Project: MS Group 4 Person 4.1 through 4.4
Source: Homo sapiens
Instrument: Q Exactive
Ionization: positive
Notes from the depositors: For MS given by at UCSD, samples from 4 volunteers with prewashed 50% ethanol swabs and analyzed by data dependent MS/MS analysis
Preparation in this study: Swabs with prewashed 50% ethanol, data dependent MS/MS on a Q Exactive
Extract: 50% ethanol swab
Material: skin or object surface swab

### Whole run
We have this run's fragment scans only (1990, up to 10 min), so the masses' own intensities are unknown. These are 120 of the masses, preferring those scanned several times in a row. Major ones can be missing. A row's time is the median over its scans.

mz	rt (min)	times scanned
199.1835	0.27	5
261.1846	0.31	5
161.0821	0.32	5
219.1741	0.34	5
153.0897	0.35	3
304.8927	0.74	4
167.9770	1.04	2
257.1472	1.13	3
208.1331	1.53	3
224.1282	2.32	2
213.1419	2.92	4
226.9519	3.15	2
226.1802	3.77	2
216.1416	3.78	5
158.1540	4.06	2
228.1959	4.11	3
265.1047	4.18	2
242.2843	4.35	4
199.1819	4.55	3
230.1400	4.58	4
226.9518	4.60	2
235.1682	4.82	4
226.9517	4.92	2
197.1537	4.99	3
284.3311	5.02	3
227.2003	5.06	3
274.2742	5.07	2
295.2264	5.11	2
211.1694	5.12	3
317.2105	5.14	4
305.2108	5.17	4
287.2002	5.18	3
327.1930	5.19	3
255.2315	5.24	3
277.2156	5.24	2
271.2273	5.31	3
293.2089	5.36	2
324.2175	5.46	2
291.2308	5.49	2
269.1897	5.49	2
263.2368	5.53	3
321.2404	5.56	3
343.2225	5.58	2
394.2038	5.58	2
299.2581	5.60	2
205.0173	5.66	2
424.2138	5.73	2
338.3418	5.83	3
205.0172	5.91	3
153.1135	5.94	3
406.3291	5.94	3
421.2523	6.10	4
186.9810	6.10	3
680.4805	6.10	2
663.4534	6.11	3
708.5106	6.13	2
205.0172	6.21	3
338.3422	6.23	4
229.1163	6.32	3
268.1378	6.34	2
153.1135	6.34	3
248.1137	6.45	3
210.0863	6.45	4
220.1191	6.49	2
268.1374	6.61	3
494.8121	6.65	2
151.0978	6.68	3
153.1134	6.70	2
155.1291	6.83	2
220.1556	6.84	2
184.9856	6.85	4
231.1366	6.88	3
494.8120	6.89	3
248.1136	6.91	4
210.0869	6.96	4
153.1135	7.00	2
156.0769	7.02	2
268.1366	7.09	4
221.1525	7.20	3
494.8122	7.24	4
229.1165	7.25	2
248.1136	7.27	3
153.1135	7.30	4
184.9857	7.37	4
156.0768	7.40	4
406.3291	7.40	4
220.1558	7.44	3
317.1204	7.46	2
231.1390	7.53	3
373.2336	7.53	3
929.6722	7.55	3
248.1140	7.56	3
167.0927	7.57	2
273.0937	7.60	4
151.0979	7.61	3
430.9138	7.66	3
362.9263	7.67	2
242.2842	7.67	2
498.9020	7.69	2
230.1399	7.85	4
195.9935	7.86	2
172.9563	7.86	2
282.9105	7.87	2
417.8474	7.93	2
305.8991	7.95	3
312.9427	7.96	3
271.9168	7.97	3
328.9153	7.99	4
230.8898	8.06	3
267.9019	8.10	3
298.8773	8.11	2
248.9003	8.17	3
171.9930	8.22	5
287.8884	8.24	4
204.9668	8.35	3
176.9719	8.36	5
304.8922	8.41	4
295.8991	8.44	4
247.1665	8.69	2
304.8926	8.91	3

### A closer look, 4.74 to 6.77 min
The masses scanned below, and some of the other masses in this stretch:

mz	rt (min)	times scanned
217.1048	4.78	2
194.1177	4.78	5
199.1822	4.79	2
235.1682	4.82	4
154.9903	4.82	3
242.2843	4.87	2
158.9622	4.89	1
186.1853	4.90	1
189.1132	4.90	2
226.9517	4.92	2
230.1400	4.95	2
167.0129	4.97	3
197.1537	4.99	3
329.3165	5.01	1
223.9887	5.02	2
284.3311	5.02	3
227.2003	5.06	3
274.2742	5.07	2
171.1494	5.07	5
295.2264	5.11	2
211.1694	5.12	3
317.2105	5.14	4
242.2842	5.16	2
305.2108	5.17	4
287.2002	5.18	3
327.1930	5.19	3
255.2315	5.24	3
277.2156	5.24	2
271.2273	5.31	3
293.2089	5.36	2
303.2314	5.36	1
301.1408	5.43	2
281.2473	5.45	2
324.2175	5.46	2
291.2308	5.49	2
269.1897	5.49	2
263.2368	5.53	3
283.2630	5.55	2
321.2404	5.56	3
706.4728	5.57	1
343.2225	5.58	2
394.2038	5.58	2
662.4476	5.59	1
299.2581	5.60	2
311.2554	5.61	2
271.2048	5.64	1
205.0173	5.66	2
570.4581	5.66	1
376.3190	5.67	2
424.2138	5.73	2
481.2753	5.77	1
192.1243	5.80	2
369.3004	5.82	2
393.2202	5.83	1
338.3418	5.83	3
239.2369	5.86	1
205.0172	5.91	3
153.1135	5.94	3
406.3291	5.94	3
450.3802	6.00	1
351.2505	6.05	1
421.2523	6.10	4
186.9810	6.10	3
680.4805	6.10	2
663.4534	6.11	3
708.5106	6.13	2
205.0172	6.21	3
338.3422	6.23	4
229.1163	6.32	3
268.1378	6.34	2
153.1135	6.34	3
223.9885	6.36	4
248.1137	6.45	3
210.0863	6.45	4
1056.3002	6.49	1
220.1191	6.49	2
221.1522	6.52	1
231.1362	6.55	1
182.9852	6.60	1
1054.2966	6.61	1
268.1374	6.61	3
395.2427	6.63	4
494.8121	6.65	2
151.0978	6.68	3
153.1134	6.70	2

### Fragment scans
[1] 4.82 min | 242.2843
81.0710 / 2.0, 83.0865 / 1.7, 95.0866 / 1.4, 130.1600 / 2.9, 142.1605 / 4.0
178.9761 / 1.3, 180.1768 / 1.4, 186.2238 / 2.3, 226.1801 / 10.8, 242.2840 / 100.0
Tentative composition C16H36N+.

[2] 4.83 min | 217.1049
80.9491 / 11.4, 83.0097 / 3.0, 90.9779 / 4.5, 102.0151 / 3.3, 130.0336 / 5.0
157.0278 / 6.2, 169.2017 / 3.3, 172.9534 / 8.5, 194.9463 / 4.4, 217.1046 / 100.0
Likely inorganic or metal-containing ion. Confidence 0.80.

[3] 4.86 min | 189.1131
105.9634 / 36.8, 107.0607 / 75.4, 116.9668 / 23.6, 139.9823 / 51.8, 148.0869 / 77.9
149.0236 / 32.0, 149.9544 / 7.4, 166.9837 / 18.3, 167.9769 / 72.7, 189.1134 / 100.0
Tentative composition C10H13N4+. The call may need more than this one scan.

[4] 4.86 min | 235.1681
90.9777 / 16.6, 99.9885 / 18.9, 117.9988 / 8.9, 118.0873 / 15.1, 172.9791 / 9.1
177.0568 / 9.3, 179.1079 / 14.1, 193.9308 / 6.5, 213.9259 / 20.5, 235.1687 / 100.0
Tentative composition C15H23O2+. The call may need more than this one scan.

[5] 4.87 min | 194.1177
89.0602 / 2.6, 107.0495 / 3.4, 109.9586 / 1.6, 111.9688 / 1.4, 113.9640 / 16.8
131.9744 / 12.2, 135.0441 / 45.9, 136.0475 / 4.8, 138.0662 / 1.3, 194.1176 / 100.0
Tentative composition C11H16NO2+. Confidence 0.85.
Structure candidates for C11H16NO2 [M]+, most likely first:
- (4-carboxyphenyl)methyl-trimethylazanium, C[N+](C)(C)Cc1ccc(C(=O)O)cc1 (12%)
- other (88%)
Assigned peaks:
- 194.1176 = precursor
- 135.0441 = C8H7O2+ (loss of C3H9N)
- 107.0495 = C7H7O+ (loss of C4H9NO)

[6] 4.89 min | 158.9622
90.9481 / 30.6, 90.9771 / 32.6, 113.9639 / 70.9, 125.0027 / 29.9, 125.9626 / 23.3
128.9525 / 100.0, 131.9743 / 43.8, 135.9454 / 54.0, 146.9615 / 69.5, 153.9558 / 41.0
Likely salt cluster ion. Confidence 0.80.

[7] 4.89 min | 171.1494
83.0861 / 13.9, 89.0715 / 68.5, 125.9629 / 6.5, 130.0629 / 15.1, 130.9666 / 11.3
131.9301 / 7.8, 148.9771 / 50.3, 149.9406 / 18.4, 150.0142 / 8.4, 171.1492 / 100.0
C9H19N2O+; most likely C9H18N2O as [M+H]+. No structure assigned.

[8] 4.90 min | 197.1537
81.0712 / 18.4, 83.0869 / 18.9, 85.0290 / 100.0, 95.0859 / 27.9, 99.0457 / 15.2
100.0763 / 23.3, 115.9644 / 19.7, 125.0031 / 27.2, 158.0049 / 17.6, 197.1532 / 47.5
The ion is C12H21O2+. This scan alone may not settle the call.

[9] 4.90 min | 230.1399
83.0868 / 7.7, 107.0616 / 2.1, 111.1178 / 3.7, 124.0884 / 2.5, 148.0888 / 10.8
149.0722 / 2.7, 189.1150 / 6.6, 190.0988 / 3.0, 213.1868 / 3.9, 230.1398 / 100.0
The ion is C12H16N5+. This scan alone may not settle the call.

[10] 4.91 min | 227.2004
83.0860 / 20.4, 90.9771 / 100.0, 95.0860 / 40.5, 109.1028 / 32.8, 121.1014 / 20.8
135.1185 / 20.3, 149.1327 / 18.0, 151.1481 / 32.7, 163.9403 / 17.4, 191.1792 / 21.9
The ion is C14H27O2+. This scan alone may not settle the call. Much of the strong signal is not assigned to this ion.

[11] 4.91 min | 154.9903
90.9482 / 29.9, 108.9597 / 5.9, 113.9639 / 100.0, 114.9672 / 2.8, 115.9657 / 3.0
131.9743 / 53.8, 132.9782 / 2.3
Likely inorganic or metal-containing ion. Confidence 0.80.

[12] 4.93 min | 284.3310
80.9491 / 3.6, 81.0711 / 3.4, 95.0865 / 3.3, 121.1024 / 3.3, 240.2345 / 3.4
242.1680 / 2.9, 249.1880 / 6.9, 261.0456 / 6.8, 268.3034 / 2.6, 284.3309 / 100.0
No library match. Formula: undetermined.

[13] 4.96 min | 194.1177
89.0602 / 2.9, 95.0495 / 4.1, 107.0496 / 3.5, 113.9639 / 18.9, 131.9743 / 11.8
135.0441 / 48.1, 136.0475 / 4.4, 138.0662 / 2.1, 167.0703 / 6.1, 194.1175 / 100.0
Tentative composition C11H16NO2+. Confidence 0.79.
Assigned peaks:
- 194.1175 = precursor
- 135.0441 = C8H7O2+ (loss of C3H9N)
- 107.0496 = C7H7O+ (loss of C4H9NO)
- 95.0495 = C6H7O+ (loss of C5H9NO)

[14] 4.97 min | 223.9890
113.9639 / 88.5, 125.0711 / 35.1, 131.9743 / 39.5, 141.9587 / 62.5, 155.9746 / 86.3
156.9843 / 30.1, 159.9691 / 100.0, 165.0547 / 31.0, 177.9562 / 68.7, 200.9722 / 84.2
Likely inorganic or metal-containing ion. Confidence 0.80.

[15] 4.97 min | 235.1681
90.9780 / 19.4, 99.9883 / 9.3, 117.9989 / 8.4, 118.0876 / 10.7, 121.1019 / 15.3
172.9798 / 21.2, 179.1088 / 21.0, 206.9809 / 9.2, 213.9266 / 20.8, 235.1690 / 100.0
Tentative composition C15H23O2+. This scan alone may not settle the call.

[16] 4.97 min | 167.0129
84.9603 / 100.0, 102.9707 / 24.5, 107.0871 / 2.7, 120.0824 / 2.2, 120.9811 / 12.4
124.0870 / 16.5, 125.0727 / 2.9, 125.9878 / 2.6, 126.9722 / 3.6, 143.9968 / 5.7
Likely inorganic or metal-containing ion. Confidence 0.80.

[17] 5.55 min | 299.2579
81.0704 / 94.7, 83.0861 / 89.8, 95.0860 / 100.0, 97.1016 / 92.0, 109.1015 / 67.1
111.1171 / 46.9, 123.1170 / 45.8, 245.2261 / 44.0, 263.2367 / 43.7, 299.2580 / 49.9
The ion is C18H35O3+. Confidence 1.00.
Assigned peaks:
- 299.2580 = precursor
- 123.1170 = C9H15+
- 111.1171 = C8H15+
- 109.1015 = C8H13+
- 97.1016 = C7H13+
- 95.0860 = C7H11+
- 83.0861 = C6H11+
- 81.0704 = C6H9+

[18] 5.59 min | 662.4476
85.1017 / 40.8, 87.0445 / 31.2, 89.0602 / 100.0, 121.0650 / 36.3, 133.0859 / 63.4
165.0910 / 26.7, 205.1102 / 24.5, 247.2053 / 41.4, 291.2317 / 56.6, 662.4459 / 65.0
Precursor ion composition C34H64NO11+; no structure assigned.
Assigned peaks:
- 662.4459 = precursor
- 205.1102 = C12H15NO2+•
- 165.0910 = C10H13O2+
- 133.0859 = C6H13O3+
- 121.0650 = C8H9O+
- 89.0602 = C4H9O2+
- 87.0445 = C4H7O2+
- 85.1017 = C6H13+

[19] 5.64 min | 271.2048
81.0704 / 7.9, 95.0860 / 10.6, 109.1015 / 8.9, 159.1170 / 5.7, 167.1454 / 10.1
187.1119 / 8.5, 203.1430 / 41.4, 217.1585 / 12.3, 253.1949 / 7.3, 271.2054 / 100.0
Level 4: C19H27O+.
Assigned peaks:
- 271.2054 = precursor
- 253.1949 = C19H25+ (loss of H2O)
- 203.1430 = C14H19O+ (loss of C5H8)
- 187.1119 = C13H15O+ (loss of C6H12)
- 159.1170 = C12H15+
- 109.1015 = C8H13+
- 95.0860 = C7H11+
- 81.0704 = C6H9+

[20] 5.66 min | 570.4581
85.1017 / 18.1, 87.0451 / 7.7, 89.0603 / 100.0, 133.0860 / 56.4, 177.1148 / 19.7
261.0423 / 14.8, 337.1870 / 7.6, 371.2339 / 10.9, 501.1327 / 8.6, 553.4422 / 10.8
C29H64NO9+; most likely C29H60O9 as [M+NH4]+. No structure assigned. Confidence 0.92.
Structure candidates for C29H60O9 [M+NH4]+, most likely first:
- CCCCCCCCCCCC(C)OCCOCCOCCOCCOCCOCCOCCOCCO (26%)
- CCCCCCCCCCCCCOCCOCCOCCOCCOCCOCCOCCOCCO (14%)
- CCCCCCCCCCC(CC)OCCOCCOCCOCCOCCOCCOCCOCCO (in silico) (4%)
- CCCCCCC(CCCCCC)OCCOCCOCCOCCOCCOCCOCCOCCO (in silico) (3%)
- other (53%)
Assigned peaks:
- 177.1148 = C11H15NO+•
- 133.0860 = C6H13O3+
- 89.0603 = C4H9O2+
- 87.0451 = C4H7O2+
- 85.1017 = C6H13+

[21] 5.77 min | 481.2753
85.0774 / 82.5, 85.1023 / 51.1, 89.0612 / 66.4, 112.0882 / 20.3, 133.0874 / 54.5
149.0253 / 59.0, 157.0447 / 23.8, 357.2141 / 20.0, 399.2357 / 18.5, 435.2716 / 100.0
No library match. Formula: undetermined. Mass differences fit CH2O2 to 435.2716.

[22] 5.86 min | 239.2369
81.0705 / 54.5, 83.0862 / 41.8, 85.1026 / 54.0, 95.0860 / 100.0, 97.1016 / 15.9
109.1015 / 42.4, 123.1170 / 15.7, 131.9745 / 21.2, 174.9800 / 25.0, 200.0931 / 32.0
The ion is C16H31O+. Confidence 1.00.
Assigned peaks:
- 123.1170 = C9H15+
- 109.1015 = C8H13+
- 97.1016 = C7H13+
- 95.0860 = C7H11+
- 83.0862 = C6H11+
- 81.0705 = C6H9+

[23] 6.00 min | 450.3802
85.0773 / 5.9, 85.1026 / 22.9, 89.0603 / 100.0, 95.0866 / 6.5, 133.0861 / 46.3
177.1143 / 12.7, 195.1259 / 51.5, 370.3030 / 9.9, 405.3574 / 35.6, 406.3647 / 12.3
The ion is C24H52NO6+. Confidence 0.99.
Assigned peaks:
- 405.3574 = C23H49O5+ (loss of CH3NO)
- 195.1259 = C11H17NO2+•
- 95.0866 = C7H11+

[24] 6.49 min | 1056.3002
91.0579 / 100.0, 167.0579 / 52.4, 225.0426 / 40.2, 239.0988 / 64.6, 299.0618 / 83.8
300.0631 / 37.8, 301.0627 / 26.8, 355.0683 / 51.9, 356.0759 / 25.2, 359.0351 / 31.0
Likely siloxane background ion. Confidence 0.95.

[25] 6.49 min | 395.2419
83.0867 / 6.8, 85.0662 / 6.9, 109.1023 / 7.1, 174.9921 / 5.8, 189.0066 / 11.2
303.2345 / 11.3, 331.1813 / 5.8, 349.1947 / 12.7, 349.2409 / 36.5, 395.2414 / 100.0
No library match. Formula: undetermined. Small ions: 109.1023 C8H13+.

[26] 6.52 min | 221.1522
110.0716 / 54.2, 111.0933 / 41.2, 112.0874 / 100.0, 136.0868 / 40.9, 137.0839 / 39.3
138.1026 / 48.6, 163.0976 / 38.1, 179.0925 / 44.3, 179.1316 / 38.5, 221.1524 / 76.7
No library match. Formula: undetermined. Small ions: 138.1026 C7H12N3+, 136.0868 C7H10N3+, 112.0874 C5H10N3+, 110.0716 C5H8N3+. Commonly read as 110.0716 (histidine immonium), though other structures fit.

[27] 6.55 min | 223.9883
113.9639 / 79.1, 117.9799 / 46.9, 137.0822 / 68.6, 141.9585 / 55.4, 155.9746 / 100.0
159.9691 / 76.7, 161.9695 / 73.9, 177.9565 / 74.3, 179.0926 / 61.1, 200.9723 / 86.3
Likely inorganic or metal-containing ion. Confidence 0.80.

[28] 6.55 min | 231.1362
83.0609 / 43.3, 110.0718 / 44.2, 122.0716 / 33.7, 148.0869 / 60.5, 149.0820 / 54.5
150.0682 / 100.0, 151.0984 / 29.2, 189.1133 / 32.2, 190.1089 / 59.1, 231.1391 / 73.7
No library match. Formula: undetermined. Small ions: 151.0984 C7H11N4+, 148.0869 C8H10N3+, 122.0716 C6H8N3+, 110.0718 C5H8N3+, 83.0609 C4H7N2+. Commonly read as 110.0718 (histidine immonium), though other structures fit.

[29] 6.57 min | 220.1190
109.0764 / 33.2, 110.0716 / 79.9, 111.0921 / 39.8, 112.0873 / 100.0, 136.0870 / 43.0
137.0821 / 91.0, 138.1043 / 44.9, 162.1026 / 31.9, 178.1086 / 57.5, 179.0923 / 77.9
Tentative composition C10H14N5O+. Confidence 0.69.
Assigned peaks:
- 178.1086 = C8H12N5+ (loss of C2H2O)
- 162.1026 = C9H12N3+ (loss of CH2N2O)
- 137.0821 = C6H9N4+ (loss of C4H5NO)
- 136.0870 = C7H10N3+ (loss of C3H4N2O)
- 112.0873 = C5H10N3+
- 111.0921 = C6H11N2+
- 110.0716 = C5H8N3+
- 109.0764 = C6H9N2+

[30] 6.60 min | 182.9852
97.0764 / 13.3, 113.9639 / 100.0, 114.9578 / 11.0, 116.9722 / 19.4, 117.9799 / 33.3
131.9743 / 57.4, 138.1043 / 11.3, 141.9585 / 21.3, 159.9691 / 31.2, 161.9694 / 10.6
Likely inorganic or metal-containing ion. Confidence 0.80.

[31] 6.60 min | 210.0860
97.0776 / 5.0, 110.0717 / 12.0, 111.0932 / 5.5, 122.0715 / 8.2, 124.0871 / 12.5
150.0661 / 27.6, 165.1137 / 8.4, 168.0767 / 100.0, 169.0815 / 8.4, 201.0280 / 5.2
Tentative composition C9H12N3O3+. Confidence 0.85.
Assigned peaks:
- 168.0767 = C7H10N3O2+ (loss of C2H2O)
- 150.0661 = C7H8N3O+ (loss of C2H4O2)
- 124.0871 = C6H10N3+ (loss of C3H2O3)
- 122.0715 = C6H8N3+ (loss of C3H4O3)
- 110.0717 = C5H8N3+

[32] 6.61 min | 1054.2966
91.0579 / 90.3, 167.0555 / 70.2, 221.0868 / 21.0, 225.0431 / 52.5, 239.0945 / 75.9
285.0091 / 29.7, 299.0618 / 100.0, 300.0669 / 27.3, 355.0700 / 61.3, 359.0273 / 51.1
Likely siloxane background ion. Confidence 0.95.

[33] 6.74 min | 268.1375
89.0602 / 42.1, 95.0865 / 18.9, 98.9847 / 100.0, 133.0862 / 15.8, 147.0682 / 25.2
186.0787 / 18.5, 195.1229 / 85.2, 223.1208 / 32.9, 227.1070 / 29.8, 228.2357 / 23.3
Tentative composition C10H22NO7+. The call may need more than this one scan.

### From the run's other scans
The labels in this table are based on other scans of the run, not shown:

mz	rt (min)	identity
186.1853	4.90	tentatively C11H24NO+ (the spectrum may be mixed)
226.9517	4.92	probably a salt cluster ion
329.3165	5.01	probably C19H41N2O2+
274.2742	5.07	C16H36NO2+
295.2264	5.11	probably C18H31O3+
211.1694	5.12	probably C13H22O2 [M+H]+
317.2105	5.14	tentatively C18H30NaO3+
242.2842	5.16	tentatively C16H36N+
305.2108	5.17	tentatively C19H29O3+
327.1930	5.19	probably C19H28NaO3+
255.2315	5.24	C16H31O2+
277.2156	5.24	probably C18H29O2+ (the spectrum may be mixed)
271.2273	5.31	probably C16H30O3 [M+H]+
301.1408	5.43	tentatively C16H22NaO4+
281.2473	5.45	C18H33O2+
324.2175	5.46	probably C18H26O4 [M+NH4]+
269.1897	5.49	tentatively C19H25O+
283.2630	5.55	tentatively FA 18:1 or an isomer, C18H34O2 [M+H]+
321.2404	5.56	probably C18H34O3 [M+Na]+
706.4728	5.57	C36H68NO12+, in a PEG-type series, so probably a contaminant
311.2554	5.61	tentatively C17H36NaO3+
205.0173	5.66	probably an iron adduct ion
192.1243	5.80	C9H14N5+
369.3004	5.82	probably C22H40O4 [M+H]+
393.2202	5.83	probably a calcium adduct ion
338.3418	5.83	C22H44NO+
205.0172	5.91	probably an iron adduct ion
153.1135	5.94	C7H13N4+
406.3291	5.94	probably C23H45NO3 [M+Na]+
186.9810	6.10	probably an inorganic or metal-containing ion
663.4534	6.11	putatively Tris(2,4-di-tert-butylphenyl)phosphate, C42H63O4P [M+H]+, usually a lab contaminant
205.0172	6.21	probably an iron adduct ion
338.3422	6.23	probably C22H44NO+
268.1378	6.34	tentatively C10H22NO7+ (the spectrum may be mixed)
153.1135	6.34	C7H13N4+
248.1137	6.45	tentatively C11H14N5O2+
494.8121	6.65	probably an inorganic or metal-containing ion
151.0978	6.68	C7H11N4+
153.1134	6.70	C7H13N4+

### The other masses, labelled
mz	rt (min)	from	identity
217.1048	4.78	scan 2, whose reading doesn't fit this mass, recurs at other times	unknown (perhaps background, or a peak's tail)
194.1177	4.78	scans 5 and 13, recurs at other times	tentatively C11H16NO2+ (perhaps background, or a peak's tail)
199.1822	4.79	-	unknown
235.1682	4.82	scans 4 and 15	tentatively C15H23O2+
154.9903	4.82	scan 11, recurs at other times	probably an inorganic or metal-containing ion (perhaps background, or a peak's tail)
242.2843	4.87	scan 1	tentatively C16H36N+
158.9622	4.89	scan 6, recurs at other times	probably a salt cluster ion (perhaps background, or a peak's tail)
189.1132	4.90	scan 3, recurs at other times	tentatively C10H13N4+ (perhaps background, or a peak's tail)
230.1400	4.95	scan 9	probably C12H16N5+
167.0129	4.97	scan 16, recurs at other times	probably an inorganic or metal-containing ion (perhaps background, or a peak's tail)
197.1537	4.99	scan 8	probably C12H21O2+
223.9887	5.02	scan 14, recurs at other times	probably an inorganic or metal-containing ion (perhaps background, or a peak's tail)
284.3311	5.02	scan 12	unknown
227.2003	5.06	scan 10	probably C14H27O2+ (the spectrum may be mixed)
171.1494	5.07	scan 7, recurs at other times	probably C9H18N2O [M+H]+ (perhaps background, or a peak's tail)
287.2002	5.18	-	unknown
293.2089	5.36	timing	probably [M+Na]+ of the molecule that gives 271.2273 (C16H30O3)
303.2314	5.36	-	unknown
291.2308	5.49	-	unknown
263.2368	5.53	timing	probably [M+H-2H2O]+ of the molecule that gives 321.2404 (C18H34O3)
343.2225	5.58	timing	probably [M+2Na-H]+ of the molecule that gives 321.2404 (C18H34O3)
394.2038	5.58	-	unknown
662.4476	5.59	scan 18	C34H64NO11+, in a PEG-type series, so probably a contaminant
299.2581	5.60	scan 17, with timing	probably [M+H]+ of the molecule that gives 321.2404 (C18H34O3)
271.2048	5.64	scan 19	C19H27O+
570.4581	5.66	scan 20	probably C29H60O9 [M+NH4]+
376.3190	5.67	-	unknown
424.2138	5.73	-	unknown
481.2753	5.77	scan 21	unknown
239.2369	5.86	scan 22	C16H31O+
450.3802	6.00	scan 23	C24H52NO6+
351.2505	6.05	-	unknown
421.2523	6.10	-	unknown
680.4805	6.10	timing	probably [M+NH4]+ of the molecule that gives 663.4534 (putatively Tris(2,4-di-tert-butylphenyl)phosphate), usually a lab contaminant
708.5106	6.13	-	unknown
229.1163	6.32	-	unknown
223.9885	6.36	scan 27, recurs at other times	probably an inorganic or metal-containing ion (perhaps background, or a peak's tail)
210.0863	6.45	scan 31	tentatively C9H12N3O3+
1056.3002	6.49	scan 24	probably a siloxane background ion
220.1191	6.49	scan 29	tentatively C10H14N5O+
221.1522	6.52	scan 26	unknown
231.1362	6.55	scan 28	unknown
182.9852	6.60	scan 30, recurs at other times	probably an inorganic or metal-containing ion (perhaps background, or a peak's tail)
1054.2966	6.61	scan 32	probably a siloxane background ion
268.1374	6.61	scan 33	tentatively C10H22NO7+
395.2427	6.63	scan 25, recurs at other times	unknown (perhaps background, or a peak's tail)

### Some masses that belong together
- At 5.31 min, 2 masses probably come from one molecule, C16H30O3: 271.2273 [M+H]+ and 293.2089 [M+Na]+.
- At 5.56 min, 4 masses probably come from one molecule, C18H34O3: 321.2404 [M+Na]+, 299.2581 [M+H]+, 263.2368 [M+H-2H2O]+ and 343.2225 [M+2Na-H]+.
- At 6.11 min, 2 masses probably come from one molecule, putatively Tris(2,4-di-tert-butylphenyl)phosphate (C42H63O4P), usually a lab contaminant: 663.4534 [M+H]+ and 680.4805 [M+NH4]+.